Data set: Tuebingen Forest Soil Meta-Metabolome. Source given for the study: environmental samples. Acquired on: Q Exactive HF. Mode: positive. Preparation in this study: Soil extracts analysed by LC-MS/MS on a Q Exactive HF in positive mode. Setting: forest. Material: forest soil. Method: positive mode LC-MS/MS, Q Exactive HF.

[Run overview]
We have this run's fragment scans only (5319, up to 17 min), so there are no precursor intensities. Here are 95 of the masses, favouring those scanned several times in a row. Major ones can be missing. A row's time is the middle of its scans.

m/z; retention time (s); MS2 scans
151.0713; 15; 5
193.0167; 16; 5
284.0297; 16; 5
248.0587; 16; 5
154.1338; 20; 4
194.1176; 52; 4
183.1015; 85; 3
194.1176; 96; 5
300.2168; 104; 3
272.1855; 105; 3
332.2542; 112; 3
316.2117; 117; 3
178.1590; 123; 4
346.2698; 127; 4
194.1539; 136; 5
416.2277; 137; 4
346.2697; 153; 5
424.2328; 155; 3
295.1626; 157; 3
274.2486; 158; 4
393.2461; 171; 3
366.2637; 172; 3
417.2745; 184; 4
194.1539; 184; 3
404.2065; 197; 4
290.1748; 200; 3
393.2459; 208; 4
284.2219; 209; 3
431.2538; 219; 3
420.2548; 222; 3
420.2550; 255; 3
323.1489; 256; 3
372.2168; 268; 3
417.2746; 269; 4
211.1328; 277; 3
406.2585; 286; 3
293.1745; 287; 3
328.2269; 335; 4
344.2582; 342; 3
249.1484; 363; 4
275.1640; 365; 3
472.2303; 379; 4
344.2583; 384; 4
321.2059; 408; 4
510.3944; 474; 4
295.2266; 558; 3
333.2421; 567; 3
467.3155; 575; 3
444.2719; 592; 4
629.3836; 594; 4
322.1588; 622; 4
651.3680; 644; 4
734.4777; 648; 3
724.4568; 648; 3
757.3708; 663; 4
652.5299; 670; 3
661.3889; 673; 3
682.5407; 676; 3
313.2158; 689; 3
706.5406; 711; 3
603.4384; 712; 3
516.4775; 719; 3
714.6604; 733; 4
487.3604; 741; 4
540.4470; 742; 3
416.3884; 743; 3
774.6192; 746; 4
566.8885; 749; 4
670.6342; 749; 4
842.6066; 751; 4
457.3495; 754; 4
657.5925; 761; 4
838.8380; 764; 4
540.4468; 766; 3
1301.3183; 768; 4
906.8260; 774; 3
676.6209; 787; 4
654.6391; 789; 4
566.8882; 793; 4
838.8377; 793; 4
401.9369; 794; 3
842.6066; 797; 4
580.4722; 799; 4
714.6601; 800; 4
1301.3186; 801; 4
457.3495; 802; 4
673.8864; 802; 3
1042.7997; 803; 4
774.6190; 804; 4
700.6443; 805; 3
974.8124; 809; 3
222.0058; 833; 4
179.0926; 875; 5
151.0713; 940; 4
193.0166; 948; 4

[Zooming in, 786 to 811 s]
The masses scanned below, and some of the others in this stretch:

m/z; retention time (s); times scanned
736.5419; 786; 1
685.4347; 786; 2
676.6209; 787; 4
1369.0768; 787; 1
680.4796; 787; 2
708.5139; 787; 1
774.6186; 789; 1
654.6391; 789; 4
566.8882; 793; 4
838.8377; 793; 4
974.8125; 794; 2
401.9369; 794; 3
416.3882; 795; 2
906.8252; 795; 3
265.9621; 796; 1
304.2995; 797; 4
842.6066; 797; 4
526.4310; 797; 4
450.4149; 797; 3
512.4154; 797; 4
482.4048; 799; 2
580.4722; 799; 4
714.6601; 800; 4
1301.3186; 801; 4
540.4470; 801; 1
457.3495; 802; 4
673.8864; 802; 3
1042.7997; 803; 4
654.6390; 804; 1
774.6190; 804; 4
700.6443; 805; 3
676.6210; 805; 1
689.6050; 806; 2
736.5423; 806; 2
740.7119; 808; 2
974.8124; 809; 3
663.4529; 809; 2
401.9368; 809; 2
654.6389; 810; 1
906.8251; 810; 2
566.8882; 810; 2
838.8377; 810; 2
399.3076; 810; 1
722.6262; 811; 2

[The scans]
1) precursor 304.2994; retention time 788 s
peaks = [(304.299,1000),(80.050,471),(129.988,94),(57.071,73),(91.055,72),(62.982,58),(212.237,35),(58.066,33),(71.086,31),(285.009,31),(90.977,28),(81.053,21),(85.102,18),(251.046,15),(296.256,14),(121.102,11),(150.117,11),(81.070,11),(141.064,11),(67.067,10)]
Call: Cetylpyridinium, CCCCCCCCCCCCCCCC[n+]1ccccc1 or a close isomer (C21H38N, [M]+). Confidence 0.92. Likely class: Pyridines and derivatives.
Assigned peaks:
57.071 C4H9+
58.066 C3H8N+
71.086 C5H11+
80.050 C5H6N+
91.055 C7H7+
212.237 C14H30N+ loss of C7H8
304.299 C21H38N+ (precursor)

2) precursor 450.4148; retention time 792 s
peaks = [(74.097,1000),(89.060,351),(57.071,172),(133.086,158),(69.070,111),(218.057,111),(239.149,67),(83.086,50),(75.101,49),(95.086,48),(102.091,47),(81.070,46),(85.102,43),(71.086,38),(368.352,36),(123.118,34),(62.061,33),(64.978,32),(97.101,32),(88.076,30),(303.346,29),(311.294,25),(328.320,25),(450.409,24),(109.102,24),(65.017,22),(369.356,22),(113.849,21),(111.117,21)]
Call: Best ion formula, uncertain: C25H56NO5+. Confidence 0.66.
Assigned peaks:
57.071 C4H9+
69.070 C5H9+
81.070 C6H9+
83.086 C6H11+
85.102 C6H13+
95.086 C7H11+

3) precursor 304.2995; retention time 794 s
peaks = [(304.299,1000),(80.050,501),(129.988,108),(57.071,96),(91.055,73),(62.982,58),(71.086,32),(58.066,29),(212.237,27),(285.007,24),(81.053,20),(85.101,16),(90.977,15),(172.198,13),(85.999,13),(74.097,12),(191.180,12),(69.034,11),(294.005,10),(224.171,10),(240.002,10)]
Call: Cetylpyridinium, CCCCCCCCCCCCCCCC[n+]1ccccc1 or a close isomer (C21H38N, [M]+). Confidence 0.93. Likely class: Pyridines and derivatives.
Assigned peaks:
57.071 C4H9+
58.066 C3H8N+
71.086 C5H11+
80.050 C5H6N+
91.055 C7H7+
212.237 C14H30N+ loss of C7H8
304.299 C21H38N+ (precursor)

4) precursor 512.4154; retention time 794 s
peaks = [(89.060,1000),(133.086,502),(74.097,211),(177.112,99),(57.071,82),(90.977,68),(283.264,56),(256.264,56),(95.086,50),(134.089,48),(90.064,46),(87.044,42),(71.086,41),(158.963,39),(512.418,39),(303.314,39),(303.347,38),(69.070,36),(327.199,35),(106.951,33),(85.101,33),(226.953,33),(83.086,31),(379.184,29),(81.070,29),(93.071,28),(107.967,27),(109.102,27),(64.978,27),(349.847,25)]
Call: Ion formula C26H58NO8+; adduct and structure open. Confidence 0.95. Likely class: Organooxygen compounds.
Assigned peaks:
57.071 C4H9+
71.086 C5H11+
87.044 C4H7O2+
89.060 C4H9O2+
95.086 C7H11+
177.112 C8H17O4+
256.264 C16H34NO+
512.418 C26H58NO8+ (precursor)

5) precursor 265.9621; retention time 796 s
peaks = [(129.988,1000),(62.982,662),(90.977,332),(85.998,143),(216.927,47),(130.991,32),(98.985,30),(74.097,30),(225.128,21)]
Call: Reads as inorganic or metal-containing ion. Confidence 0.80.

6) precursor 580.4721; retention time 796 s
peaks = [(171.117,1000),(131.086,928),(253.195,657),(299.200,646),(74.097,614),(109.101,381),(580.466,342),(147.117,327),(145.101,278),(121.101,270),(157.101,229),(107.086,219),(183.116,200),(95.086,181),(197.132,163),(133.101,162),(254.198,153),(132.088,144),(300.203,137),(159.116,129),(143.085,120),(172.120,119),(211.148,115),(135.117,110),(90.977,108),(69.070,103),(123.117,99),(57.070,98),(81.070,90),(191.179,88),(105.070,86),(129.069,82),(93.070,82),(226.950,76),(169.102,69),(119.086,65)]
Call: Best ion formula, uncertain: C38H62NO3+. Confidence 0.62.
Assigned peaks:
57.070 C4H9+
69.070 C5H9+
74.097 C4H12N+
81.070 C6H9+
93.070 C7H9+
95.086 C7H11+
105.070 C8H9+
107.086 C8H11+
109.101 C8H13+
119.086 C9H11+
129.069 C10H9+
143.085 C11H11+
157.101 C12H13+
169.102 C13H13+
171.117 C13H15+
191.179 C14H23+
197.132 C15H17+
211.148 C16H19+
253.195 C19H25+
299.200 C20H27O2+

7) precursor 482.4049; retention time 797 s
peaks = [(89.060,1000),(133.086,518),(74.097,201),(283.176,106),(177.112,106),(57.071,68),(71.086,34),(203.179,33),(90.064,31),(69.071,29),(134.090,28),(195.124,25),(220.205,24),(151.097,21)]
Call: Ion formula C25H56NO7+; adduct and structure open. Confidence 0.95. Likely class: Organooxygen compounds.
Assigned peaks:
57.071 C4H9+
283.176 C12H27O7+

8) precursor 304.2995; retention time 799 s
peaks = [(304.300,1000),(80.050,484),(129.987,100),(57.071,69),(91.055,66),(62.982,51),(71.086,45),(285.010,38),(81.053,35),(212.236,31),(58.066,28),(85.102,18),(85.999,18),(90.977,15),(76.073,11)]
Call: Cetylpyridinium, CCCCCCCCCCCCCCCC[n+]1ccccc1 or a close isomer (C21H38N, [M]+). Confidence 0.93. Likely class: Pyridines and derivatives.
Assigned peaks:
57.071 C4H9+
58.066 C3H8N+
71.086 C5H11+
80.050 C5H6N+
91.055 C7H7+
304.300 C21H38N+ (precursor)

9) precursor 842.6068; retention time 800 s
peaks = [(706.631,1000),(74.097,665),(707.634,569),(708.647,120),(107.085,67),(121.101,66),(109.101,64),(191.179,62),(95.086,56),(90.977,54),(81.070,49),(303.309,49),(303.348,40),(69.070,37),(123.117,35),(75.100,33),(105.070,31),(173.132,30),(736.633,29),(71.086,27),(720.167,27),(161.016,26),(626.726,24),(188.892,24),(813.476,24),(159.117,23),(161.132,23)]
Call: By mass alone: 109.101 C8H13+, 107.085 C8H11+, 95.086 C7H11+, 74.097 C4H12N+.

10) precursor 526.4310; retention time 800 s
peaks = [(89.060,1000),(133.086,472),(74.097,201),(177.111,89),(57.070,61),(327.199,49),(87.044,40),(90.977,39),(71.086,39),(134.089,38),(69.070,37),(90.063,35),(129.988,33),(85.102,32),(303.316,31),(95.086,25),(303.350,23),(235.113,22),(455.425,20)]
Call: Best ion formula, uncertain: C27H60NO8+. Confidence 0.62. Likely class: Organooxygen compounds.
Assigned peaks:
57.070 C4H9+
87.044 C4H7O2+

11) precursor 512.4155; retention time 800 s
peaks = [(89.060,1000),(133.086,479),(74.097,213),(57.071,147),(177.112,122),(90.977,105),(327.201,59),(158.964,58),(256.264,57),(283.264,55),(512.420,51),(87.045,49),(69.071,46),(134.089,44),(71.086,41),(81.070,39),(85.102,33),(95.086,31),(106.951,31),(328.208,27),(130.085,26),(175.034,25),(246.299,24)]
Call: Ion formula C26H58NO8+; adduct and structure open. Confidence 0.95. Likely class: Organooxygen compounds.
Assigned peaks:
57.071 C4H9+
69.071 C5H9+
71.086 C5H11+
87.045 C4H7O2+
89.060 C4H9O2+
177.112 C8H17O4+
256.264 C16H34NO+
327.201 C14H31O8+
512.420 C26H58NO8+ (precursor)

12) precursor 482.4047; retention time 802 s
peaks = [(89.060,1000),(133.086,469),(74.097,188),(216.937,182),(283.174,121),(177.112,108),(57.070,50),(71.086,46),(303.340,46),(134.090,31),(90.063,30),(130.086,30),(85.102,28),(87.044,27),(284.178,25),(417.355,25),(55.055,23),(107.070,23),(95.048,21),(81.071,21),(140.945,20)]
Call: Ion C25H56NO7+, likely [M+NH4]+ of C25H52O7; structure open. Confidence 0.92. Likely class: Organooxygen compounds.
Assigned peaks:
57.070 C4H9+
71.086 C5H11+
Candidates for C25H52O7 [M+NH4]+, with the chance of each:
CCCCCCCCCCCCCOCCOCCOCCOCCOCCOCCO: 0.21
CCCCCCCCCCCC(C)OCCOCCOCCOCCOCCOCCO (in silico): 0.12
CC(C)CCCCCCCCCCOCCOCCOCCOCCOCCOCCO: 0.03
not listed: 0.64

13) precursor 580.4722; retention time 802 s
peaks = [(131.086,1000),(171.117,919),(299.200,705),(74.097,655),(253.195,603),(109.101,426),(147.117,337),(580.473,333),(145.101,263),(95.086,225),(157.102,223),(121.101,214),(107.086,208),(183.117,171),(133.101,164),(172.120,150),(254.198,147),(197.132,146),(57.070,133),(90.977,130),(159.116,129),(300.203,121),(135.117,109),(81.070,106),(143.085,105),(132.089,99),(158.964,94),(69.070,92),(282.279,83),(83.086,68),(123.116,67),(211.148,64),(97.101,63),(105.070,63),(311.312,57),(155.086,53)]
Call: Best ion formula, uncertain: C38H62NO3+. Confidence 0.62.
Assigned peaks:
57.070 C4H9+
69.070 C5H9+
74.097 C4H12N+
81.070 C6H9+
83.086 C6H11+
95.086 C7H11+
97.101 C7H13+
105.070 C8H9+
107.086 C8H11+
109.101 C8H13+
143.085 C11H11+
155.086 C12H11+
157.102 C12H13+
171.117 C13H15+
183.117 C14H15+
197.132 C15H17+
211.148 C16H19+
253.195 C19H25+
282.279 C18H36NO+
299.200 C20H27O2+
580.473 C38H62NO3+ (precursor)

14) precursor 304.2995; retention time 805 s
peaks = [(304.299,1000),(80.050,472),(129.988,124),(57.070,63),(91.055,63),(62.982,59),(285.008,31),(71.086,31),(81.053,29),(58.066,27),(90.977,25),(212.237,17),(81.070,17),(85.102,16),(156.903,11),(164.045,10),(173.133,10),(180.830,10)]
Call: Cetylpyridinium, CCCCCCCCCCCCCCCC[n+]1ccccc1 or a close isomer (C21H38N, [M]+). Confidence 0.93. Likely class: Pyridines and derivatives.
Assigned peaks:
57.070 C4H9+
58.066 C3H8N+
71.086 C5H11+
80.050 C5H6N+
91.055 C7H7+
304.299 C21H38N+ (precursor)

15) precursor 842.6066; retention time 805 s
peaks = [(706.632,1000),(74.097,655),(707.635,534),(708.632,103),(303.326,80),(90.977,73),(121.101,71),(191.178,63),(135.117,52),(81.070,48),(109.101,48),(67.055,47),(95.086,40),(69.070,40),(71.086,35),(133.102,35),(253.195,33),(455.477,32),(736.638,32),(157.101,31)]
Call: Unknown.

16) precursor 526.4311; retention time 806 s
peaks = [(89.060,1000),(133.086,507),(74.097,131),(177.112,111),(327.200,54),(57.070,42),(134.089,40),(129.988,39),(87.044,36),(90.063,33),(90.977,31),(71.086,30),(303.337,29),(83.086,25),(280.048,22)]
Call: Ion C27H60NO8+, likely [M+NH4]+ of C27H56O8; structure open. Confidence 0.95. Likely class: Organooxygen compounds.
Assigned peaks:
57.070 C4H9+
Candidates for C27H56O8 [M+NH4]+, with the chance of each:
CCCCCCCCCCCCCOCCOCCOCCOCCOCCOCCOCCO: 0.19
CCCCCCCCCCCC(C)OCCOCCOCCOCCOCCOCCOCCO (in silico): 0.10
not listed: 0.71

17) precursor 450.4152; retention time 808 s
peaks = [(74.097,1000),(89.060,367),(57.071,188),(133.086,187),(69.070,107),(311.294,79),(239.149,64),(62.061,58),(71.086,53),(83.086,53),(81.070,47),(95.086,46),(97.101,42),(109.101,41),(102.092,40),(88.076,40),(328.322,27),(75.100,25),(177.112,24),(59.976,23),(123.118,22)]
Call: Best ion formula, uncertain: C25H56NO5+. Confidence 0.66.
Assigned peaks:
57.071 C4H9+
69.070 C5H9+
71.086 C5H11+
81.070 C6H9+
83.086 C6H11+
95.086 C7H11+
97.101 C7H13+
109.101 C8H13+

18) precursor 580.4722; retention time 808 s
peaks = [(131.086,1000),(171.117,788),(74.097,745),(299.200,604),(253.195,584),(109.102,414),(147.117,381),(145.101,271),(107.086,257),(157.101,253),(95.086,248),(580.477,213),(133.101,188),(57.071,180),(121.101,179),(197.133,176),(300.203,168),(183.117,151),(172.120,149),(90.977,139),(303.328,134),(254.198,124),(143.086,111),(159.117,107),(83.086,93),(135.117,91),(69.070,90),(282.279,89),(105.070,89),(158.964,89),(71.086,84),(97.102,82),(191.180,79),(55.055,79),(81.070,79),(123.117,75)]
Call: Best ion formula, uncertain: C38H62NO3+. Confidence 0.62.
Assigned peaks:
55.055 C4H7+
57.071 C4H9+
69.070 C5H9+
71.086 C5H11+
74.097 C4H12N+
81.070 C6H9+
83.086 C6H11+
95.086 C7H11+
97.102 C7H13+
105.070 C8H9+
107.086 C8H11+
109.102 C8H13+
143.086 C11H11+
157.101 C12H13+
171.117 C13H15+
183.117 C14H15+
191.180 C14H23+
197.133 C15H17+
253.195 C19H25+
282.279 C18H36NO+
580.477 C38H62NO3+ (precursor)

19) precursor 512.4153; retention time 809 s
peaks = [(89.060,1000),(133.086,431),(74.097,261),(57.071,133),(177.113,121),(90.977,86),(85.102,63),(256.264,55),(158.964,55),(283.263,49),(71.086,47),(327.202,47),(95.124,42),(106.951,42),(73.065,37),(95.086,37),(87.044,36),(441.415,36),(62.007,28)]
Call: Ion formula C26H58NO8+; adduct and structure open. Confidence 0.95. Likely class: Organooxygen compounds.
Assigned peaks:
57.071 C4H9+
71.086 C5H11+
85.102 C6H13+
89.060 C4H9O2+
177.113 C8H17O4+
256.264 C16H34NO+
327.202 C14H31O8+

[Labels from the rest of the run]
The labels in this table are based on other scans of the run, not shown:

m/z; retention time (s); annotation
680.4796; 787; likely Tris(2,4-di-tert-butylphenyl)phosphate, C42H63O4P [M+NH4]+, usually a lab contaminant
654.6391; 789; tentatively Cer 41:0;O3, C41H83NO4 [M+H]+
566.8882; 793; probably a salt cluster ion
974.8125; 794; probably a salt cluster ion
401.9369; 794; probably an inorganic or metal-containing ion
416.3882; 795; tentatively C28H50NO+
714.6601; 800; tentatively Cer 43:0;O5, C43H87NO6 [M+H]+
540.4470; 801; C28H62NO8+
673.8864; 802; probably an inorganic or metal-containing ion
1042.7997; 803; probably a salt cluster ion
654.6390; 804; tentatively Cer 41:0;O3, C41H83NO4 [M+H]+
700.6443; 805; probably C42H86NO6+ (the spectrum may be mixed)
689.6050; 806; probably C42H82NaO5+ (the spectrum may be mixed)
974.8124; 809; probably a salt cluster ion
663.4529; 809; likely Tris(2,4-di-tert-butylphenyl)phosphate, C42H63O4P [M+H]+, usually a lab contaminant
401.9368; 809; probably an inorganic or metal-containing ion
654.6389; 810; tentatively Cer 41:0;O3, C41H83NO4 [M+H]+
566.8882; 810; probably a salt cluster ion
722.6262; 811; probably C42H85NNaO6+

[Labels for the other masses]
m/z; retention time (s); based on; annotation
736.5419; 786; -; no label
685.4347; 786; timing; probably [M+Na]+ of the molecule that gives 680.4796 (likely Tris(2,4-di-tert-butylphenyl)phosphate), usually a lab contaminant
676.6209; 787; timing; probably [M+Na]+ of the molecule that gives 654.6391 (tentatively Cer 41:0;O3)
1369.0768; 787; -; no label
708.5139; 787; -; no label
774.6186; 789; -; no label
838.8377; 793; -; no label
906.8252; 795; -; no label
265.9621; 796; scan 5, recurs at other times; probably an inorganic or metal-containing ion (perhaps background, or a peak's tail)
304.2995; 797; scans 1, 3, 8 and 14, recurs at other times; Cetylpyridinium or an isomer, C21H38N [M]+, usually a lab contaminant (perhaps background, or a peak's tail)
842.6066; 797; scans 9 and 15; no label
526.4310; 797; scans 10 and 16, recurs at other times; probably C27H56O8 [M+NH4]+ (perhaps background, or a peak's tail)
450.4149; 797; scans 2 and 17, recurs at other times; tentatively C25H56NO5+ (perhaps background, or a peak's tail)
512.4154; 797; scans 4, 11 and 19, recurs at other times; C26H58NO8+ (perhaps background, or a peak's tail)
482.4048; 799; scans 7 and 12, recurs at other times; probably C25H52O7 [M+NH4]+ (perhaps background, or a peak's tail)
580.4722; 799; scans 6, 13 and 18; tentatively C38H62NO3+
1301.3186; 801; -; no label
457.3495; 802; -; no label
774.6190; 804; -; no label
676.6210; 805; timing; probably [M+Na]+ of the molecule that gives 654.6389 (tentatively Cer 41:0;O3)
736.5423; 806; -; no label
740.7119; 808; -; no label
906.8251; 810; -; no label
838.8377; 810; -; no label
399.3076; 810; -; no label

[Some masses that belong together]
- At 787 s, 2 masses probably come from one molecule, likely Tris(2,4-di-tert-butylphenyl)phosphate (C42H63O4P), usually a lab contaminant: 680.4796 [M+NH4]+ and 685.4347 [M+Na]+.
- At 789 s, 2 masses probably come from one molecule, tentatively Cer 41:0;O3 (C41H83NO4): 654.6391 [M+H]+ and 676.6209 [M+Na]+.
- At 810 s, 2 masses probably come from one molecule, tentatively Cer 41:0;O3 (C41H83NO4): 654.6389 [M+H]+ and 676.6210 [M+Na]+.